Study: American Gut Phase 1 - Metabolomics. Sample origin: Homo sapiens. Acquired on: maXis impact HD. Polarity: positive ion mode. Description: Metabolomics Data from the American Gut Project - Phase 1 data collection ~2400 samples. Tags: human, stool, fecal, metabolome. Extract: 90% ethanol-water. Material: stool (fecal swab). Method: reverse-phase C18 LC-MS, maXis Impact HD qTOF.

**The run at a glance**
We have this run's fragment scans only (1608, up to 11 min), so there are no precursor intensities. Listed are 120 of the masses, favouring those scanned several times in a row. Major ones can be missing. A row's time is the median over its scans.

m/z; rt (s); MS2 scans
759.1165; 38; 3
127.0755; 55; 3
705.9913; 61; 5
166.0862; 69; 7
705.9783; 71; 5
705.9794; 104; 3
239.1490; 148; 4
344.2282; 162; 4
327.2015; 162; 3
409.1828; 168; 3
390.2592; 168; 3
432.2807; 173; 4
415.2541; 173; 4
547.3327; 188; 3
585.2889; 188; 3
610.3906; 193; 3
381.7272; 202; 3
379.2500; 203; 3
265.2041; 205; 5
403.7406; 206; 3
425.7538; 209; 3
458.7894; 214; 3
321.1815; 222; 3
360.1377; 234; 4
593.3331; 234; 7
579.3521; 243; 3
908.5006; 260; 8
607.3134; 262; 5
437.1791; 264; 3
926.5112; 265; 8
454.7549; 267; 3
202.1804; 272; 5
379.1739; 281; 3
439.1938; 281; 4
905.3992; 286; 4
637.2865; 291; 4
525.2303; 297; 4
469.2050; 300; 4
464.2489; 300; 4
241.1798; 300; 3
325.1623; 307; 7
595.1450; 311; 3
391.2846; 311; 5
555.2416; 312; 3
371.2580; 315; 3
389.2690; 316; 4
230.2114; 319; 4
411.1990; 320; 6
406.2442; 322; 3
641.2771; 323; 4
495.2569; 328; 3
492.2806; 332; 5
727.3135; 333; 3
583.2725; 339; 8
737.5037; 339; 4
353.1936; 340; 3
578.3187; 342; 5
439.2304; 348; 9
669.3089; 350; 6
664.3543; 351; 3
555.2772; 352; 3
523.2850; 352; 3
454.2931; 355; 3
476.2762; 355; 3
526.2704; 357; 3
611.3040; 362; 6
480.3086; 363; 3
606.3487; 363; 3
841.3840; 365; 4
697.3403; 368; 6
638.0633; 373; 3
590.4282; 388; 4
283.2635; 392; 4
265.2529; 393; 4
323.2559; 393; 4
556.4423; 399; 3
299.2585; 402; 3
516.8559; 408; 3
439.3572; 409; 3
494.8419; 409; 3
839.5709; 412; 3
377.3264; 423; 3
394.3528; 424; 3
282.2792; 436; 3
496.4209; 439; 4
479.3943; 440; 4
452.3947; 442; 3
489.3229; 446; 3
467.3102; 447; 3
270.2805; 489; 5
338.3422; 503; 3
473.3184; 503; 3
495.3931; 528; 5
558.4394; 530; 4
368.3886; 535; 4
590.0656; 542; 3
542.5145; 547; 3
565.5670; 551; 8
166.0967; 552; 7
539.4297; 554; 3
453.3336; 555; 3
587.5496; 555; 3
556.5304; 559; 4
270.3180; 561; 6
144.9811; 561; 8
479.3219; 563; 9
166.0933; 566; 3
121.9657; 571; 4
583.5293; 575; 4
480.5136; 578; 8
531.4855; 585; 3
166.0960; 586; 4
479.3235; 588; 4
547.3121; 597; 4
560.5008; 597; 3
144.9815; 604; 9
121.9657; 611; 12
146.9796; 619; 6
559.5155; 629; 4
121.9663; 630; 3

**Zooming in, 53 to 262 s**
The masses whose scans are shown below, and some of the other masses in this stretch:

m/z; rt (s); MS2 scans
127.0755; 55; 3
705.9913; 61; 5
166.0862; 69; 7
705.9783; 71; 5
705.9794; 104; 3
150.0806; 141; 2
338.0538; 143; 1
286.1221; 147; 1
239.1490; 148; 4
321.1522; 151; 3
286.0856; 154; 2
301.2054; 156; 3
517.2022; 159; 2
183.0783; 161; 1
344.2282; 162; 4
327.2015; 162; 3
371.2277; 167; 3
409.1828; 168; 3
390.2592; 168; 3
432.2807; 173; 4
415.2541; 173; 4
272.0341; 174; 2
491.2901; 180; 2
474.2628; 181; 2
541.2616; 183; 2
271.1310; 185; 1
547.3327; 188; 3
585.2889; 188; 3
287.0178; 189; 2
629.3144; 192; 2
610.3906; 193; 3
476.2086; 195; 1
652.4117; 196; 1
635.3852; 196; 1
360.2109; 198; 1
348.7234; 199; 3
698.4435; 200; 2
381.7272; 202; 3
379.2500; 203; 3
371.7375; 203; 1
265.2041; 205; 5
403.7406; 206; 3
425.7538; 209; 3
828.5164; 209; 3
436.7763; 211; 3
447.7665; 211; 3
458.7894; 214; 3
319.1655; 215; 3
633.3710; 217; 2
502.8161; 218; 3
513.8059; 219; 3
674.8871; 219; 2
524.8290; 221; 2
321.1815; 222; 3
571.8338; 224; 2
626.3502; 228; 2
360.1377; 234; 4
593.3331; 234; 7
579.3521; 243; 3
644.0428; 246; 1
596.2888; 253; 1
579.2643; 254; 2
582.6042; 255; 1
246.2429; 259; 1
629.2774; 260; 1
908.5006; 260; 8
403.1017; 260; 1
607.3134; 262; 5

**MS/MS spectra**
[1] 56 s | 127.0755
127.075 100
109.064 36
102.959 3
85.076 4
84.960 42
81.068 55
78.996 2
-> Composition C7H11O2+; not identified further. This scan alone may not settle the call.

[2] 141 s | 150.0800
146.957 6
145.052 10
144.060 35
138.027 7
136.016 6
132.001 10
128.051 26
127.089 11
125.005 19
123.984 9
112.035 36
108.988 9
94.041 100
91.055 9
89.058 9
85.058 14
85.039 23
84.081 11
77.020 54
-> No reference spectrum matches. Formula: undetermined. Small ions: 91.055 C7H7+, 85.039 C3H5N2O+, 84.081 C5H10N+.

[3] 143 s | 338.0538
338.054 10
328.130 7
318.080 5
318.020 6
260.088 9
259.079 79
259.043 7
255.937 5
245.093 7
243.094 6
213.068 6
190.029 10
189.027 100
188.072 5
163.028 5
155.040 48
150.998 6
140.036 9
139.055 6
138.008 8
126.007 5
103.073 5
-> [M+H]+ of C8H15N7O2S3, probably famotidine, NC(N)=Nc1nc(CSCCC(N)=NS(N)(=O)=O)cs1.
Ranked candidates for C8H15N7O2S3 [M+H]+: famotidine, NC(N)=Nc1nc(CSCCC(N)=NS(N)(=O)=O)cs1 0.89 | not listed 0.11
Peaks: 150.998: C3H7N2OS2+ | 189.027: C5H9N4S2+ (piece *SCc1csc(N=C(N)N)n1) | 259.043: C7H11N6OS2+ | 259.079: C8H15N6S2+ (piece *N=C(N)CCSCc1csc(N=C(N)N)n1) | 338.054: C8H16N7O2S3+ precursor

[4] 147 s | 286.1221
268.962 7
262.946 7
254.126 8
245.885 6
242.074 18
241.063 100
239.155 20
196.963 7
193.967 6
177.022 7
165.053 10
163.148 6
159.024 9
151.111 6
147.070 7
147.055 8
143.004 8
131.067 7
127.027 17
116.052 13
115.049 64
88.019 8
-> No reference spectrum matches. Formula: undetermined. Mass differences fit C2H7N to 241.063. Small ions: 163.148 C12H19+.

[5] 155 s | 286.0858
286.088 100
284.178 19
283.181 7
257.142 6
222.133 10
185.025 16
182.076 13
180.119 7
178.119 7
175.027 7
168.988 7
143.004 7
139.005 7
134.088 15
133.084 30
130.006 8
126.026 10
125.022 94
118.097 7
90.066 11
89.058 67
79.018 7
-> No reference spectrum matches. Formula candidates: C11H16N3O4S+ 0.28. Small ions: 118.097 C4H12N3O+, 79.018 C5H3O+.

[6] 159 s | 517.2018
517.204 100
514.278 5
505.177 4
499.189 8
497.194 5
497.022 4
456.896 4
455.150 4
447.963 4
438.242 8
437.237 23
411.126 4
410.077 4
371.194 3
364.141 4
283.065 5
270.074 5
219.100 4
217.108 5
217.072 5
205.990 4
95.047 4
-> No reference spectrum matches. Formula: undetermined. Mass differences fit H2O to 499.189, HF to 497.194, HPO3 to 437.237.

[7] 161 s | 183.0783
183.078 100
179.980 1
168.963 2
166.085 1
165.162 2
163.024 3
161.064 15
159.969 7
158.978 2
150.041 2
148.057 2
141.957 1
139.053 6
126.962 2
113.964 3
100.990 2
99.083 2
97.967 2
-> Ion formula probably C11H12NaO+. This ion alone may not settle the call.

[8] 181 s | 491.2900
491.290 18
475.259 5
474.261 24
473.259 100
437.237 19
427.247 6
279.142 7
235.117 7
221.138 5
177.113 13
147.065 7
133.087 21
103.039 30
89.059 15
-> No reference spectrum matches. Formula: undetermined. Small ions: 103.039 C4H7O3+, 89.059 C4H9O2+.

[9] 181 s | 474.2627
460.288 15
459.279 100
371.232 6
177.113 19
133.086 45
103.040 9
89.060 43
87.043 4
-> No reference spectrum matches. Formula: undetermined. Small ions: 103.040 C4H7O3+, 89.060 C4H9O2+. Often a marker: 89.060 (polyethylene glycol unit); isomers are possible.

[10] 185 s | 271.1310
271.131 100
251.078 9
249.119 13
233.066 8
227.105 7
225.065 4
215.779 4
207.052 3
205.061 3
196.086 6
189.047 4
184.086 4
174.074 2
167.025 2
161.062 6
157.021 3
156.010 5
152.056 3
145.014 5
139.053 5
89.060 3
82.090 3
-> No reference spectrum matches. Formula: undetermined. Small ions: 145.014 C5H5O5+, 89.060 C4H9O2+. Often a marker: 89.060 (polyethylene glycol unit); isomers are possible.

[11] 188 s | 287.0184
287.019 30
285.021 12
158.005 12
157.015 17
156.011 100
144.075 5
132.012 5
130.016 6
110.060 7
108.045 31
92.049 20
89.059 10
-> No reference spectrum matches. Formula: undetermined. Small ions: 108.045 C6H6NO+.

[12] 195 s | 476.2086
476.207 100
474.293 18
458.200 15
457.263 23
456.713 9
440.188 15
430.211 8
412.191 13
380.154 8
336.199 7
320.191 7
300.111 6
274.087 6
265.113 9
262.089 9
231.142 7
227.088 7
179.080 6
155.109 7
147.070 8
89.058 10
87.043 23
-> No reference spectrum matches. Formula: undetermined. Mass differences fit 2 H2O to 440.188, CH2O2 + H2O to 412.191.

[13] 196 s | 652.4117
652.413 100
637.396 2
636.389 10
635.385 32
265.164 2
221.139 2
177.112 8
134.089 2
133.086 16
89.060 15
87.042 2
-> C28H58O15, [M+NH4]+: HO-PEG14-OH or an isomer (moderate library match). OCCOCCOCCOCCOCCOCCOCCOCCOCCOCCOCCOCCOCCOCCO.
Peaks: 89.060: C4H9O2+ | 635.385: C28H59O15+

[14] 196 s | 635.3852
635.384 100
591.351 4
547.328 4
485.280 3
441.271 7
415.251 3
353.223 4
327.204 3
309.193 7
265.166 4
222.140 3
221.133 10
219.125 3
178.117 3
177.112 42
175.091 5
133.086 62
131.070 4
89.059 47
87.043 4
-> Elutes with scan 13, and together they fit one molecule, C28H58O15, as [M+NH4]+ there and [M+H]+ here. [M+H]+ of C28H58O15; best candidate, uncertain: HO-PEG14-OH, OCCOCCOCCOCCOCCOCCOCCOCCOCCOCCOCCOCCOCCOCCO. Class: Organooxygen compounds.
Ranked candidates for C28H58O15 [M+H]+: HO-PEG14-OH, OCCOCCOCCOCCOCCOCCOCCOCCOCCOCCOCCOCCOCCOCCO 0.67 | not listed 0.33
Peaks: 87.043: C4H7O2+ | 89.059: C4H9O2+ | 131.070: C6H11O3+ | 221.133: C17H17+ | 265.166: C12H25O6+ | 415.251: C18H39O10+ | 441.271: C20H41O10+ | 547.328: C24H51O13+ | 635.384: C28H59O15+ precursor

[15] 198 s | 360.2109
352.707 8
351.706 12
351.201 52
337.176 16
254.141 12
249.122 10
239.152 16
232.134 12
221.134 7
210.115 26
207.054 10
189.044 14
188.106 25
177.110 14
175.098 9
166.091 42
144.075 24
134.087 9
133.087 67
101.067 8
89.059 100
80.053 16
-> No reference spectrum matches. Formula: undetermined. Small ions: 89.059 C4H9O2+. Often a marker: 89.059 (polyethylene glycol unit); isomers are possible.

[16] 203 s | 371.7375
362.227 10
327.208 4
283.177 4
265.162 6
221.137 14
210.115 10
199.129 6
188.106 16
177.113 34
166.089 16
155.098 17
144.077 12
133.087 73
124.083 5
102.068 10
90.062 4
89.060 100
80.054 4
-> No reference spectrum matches. Formula: undetermined. Small ions: 89.060 C4H9O2+. Often a marker: 89.060 (polyethylene glycol unit); isomers are possible.

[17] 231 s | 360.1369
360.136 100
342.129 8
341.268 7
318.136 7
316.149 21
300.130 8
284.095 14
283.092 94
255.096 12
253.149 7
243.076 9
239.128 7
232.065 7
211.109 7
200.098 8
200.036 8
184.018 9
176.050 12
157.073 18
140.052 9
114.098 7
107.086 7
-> Ion formula probably C18H22N3O3S+. This scan alone may not settle the call.

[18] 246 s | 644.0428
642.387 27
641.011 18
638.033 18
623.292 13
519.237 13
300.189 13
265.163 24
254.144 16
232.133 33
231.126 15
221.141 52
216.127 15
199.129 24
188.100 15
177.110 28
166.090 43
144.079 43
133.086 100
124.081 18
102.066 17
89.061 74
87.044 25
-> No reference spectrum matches. Formula: undetermined. Small ions: 89.061 C4H9O2+, 87.044 C4H7O2+. Often a marker: 89.061 (polyethylene glycol unit); isomers are possible.

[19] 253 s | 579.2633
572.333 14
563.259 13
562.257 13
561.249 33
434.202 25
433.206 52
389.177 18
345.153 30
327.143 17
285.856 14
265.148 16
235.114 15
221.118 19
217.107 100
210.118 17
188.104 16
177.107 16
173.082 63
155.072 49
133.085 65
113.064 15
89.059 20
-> Ion formula probably C26H43O14+. This scan alone may not settle the call.

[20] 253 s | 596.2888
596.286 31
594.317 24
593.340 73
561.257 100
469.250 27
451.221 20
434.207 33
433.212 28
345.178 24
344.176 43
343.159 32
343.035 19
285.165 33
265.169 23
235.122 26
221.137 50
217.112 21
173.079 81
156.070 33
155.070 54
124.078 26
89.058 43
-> Ion formula probably C26H46NO14+. This scan alone may not settle the call.

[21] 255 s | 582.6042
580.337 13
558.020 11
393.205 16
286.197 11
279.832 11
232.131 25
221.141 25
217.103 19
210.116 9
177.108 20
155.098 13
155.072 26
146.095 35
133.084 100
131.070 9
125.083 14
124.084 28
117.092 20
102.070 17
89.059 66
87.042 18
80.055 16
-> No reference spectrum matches. Formula: undetermined. Small ions: 146.095 C10H12N+, 89.059 C4H9O2+. Often a marker: 89.059 (polyethylene glycol unit); isomers are possible.

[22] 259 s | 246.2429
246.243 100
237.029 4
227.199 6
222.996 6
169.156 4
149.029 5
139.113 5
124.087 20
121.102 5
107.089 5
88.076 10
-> Ion formula probably C14H32NO2+.

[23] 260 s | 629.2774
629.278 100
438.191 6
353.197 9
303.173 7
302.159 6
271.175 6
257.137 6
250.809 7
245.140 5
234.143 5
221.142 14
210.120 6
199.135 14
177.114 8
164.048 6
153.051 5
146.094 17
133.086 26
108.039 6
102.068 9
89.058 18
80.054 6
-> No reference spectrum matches. Formula: undetermined.

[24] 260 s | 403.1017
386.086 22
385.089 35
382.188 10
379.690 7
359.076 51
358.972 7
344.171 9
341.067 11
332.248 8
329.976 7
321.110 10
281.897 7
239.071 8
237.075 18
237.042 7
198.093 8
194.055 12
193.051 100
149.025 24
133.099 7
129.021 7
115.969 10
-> Ion C20H19O9+, likely [M+H]+ of C20H18O9; structure open.

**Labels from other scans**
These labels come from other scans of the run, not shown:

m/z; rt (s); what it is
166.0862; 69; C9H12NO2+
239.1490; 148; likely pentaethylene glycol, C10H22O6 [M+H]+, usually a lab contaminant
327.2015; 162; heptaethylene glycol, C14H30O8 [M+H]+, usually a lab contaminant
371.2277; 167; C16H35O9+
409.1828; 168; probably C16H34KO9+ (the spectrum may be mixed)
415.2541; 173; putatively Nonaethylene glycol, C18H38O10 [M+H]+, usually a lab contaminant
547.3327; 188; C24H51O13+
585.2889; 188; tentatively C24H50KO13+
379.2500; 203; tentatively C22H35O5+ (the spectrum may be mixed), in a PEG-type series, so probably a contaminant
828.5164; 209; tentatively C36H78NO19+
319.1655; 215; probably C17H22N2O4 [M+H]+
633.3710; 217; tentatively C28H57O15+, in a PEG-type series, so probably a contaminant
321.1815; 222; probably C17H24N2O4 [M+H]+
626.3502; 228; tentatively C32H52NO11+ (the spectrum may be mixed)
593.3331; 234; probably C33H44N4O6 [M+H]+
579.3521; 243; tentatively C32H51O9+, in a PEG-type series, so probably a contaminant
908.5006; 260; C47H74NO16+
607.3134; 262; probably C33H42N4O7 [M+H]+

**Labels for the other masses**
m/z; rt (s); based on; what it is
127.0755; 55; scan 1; probably C7H11O2+
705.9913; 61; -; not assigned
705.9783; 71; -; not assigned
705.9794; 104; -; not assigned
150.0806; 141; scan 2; not assigned
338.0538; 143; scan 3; likely famotidine, C8H15N7O2S3 [M+H]+
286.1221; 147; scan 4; not assigned
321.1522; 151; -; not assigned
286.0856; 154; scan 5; not assigned
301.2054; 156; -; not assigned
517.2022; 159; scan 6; not assigned
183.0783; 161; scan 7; tentatively C11H12NaO+
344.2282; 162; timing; probably [M+NH4]+ of the molecule that gives 327.2015 (heptaethylene glycol), usually a lab contaminant
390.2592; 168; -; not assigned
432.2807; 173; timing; probably [M+NH4]+ of the molecule that gives 415.2541 (putatively Nonaethylene glycol), usually a lab contaminant
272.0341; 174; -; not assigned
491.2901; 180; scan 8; not assigned
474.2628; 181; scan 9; not assigned
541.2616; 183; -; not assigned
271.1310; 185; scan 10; not assigned
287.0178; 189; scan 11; not assigned
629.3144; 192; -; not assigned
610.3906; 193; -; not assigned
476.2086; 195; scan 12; not assigned
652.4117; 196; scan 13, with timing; probably [M+NH4]+ of the molecule that gives 635.3852 (tentatively HO-PEG14-OH), usually a lab contaminant
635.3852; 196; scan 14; tentatively HO-PEG14-OH, C28H58O15 [M+H]+, usually a lab contaminant
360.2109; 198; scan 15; not assigned
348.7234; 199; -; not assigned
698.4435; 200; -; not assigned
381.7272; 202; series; likely a PEG-type polymer or detergent, in a series 44.026 Da apart in neutral mass
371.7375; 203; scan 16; not assigned
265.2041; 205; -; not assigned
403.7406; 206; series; likely a PEG-type polymer or detergent, in a series 44.026 Da apart in neutral mass
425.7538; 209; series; likely a PEG-type polymer or detergent, in a series 44.026 Da apart in neutral mass
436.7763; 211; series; likely a PEG-type polymer or detergent, in a series 44.026 Da apart in neutral mass
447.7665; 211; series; likely a PEG-type polymer or detergent, in a series 44.026 Da apart in neutral mass
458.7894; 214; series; likely a PEG-type polymer or detergent, in a series 44.026 Da apart in neutral mass
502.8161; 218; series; likely a PEG-type polymer or detergent, in a series 44.026 Da apart in neutral mass
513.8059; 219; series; likely a PEG-type polymer or detergent, in a series 44.026 Da apart in neutral mass
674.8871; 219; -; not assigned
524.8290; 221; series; likely a PEG-type polymer or detergent, in a series 44.026 Da apart in neutral mass
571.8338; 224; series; likely a PEG-type polymer or detergent, in a series 44.026 Da apart in neutral mass
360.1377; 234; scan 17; tentatively C18H22N3O3S+
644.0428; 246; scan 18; not assigned
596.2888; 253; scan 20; tentatively C26H46NO14+
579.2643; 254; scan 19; tentatively C26H43O14+
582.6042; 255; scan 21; not assigned
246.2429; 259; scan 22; tentatively C14H32NO2+
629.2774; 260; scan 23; not assigned
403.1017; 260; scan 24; probably C20H18O9 [M+H]+

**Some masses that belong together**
- At 162 s, 2 masses probably come from one molecule, heptaethylene glycol (C14H30O8), usually a lab contaminant: 327.2015 [M+H]+ and 344.2282 [M+NH4]+.
- At 173 s, 2 masses probably come from one molecule, putatively Nonaethylene glycol (C18H38O10), usually a lab contaminant: 415.2541 [M+H]+ and 432.2807 [M+NH4]+.
- At 196 s, 2 masses probably come from one molecule, tentatively HO-PEG14-OH (C28H58O15), usually a lab contaminant: 635.3852 [M+H]+ and 652.4117 [M+NH4]+.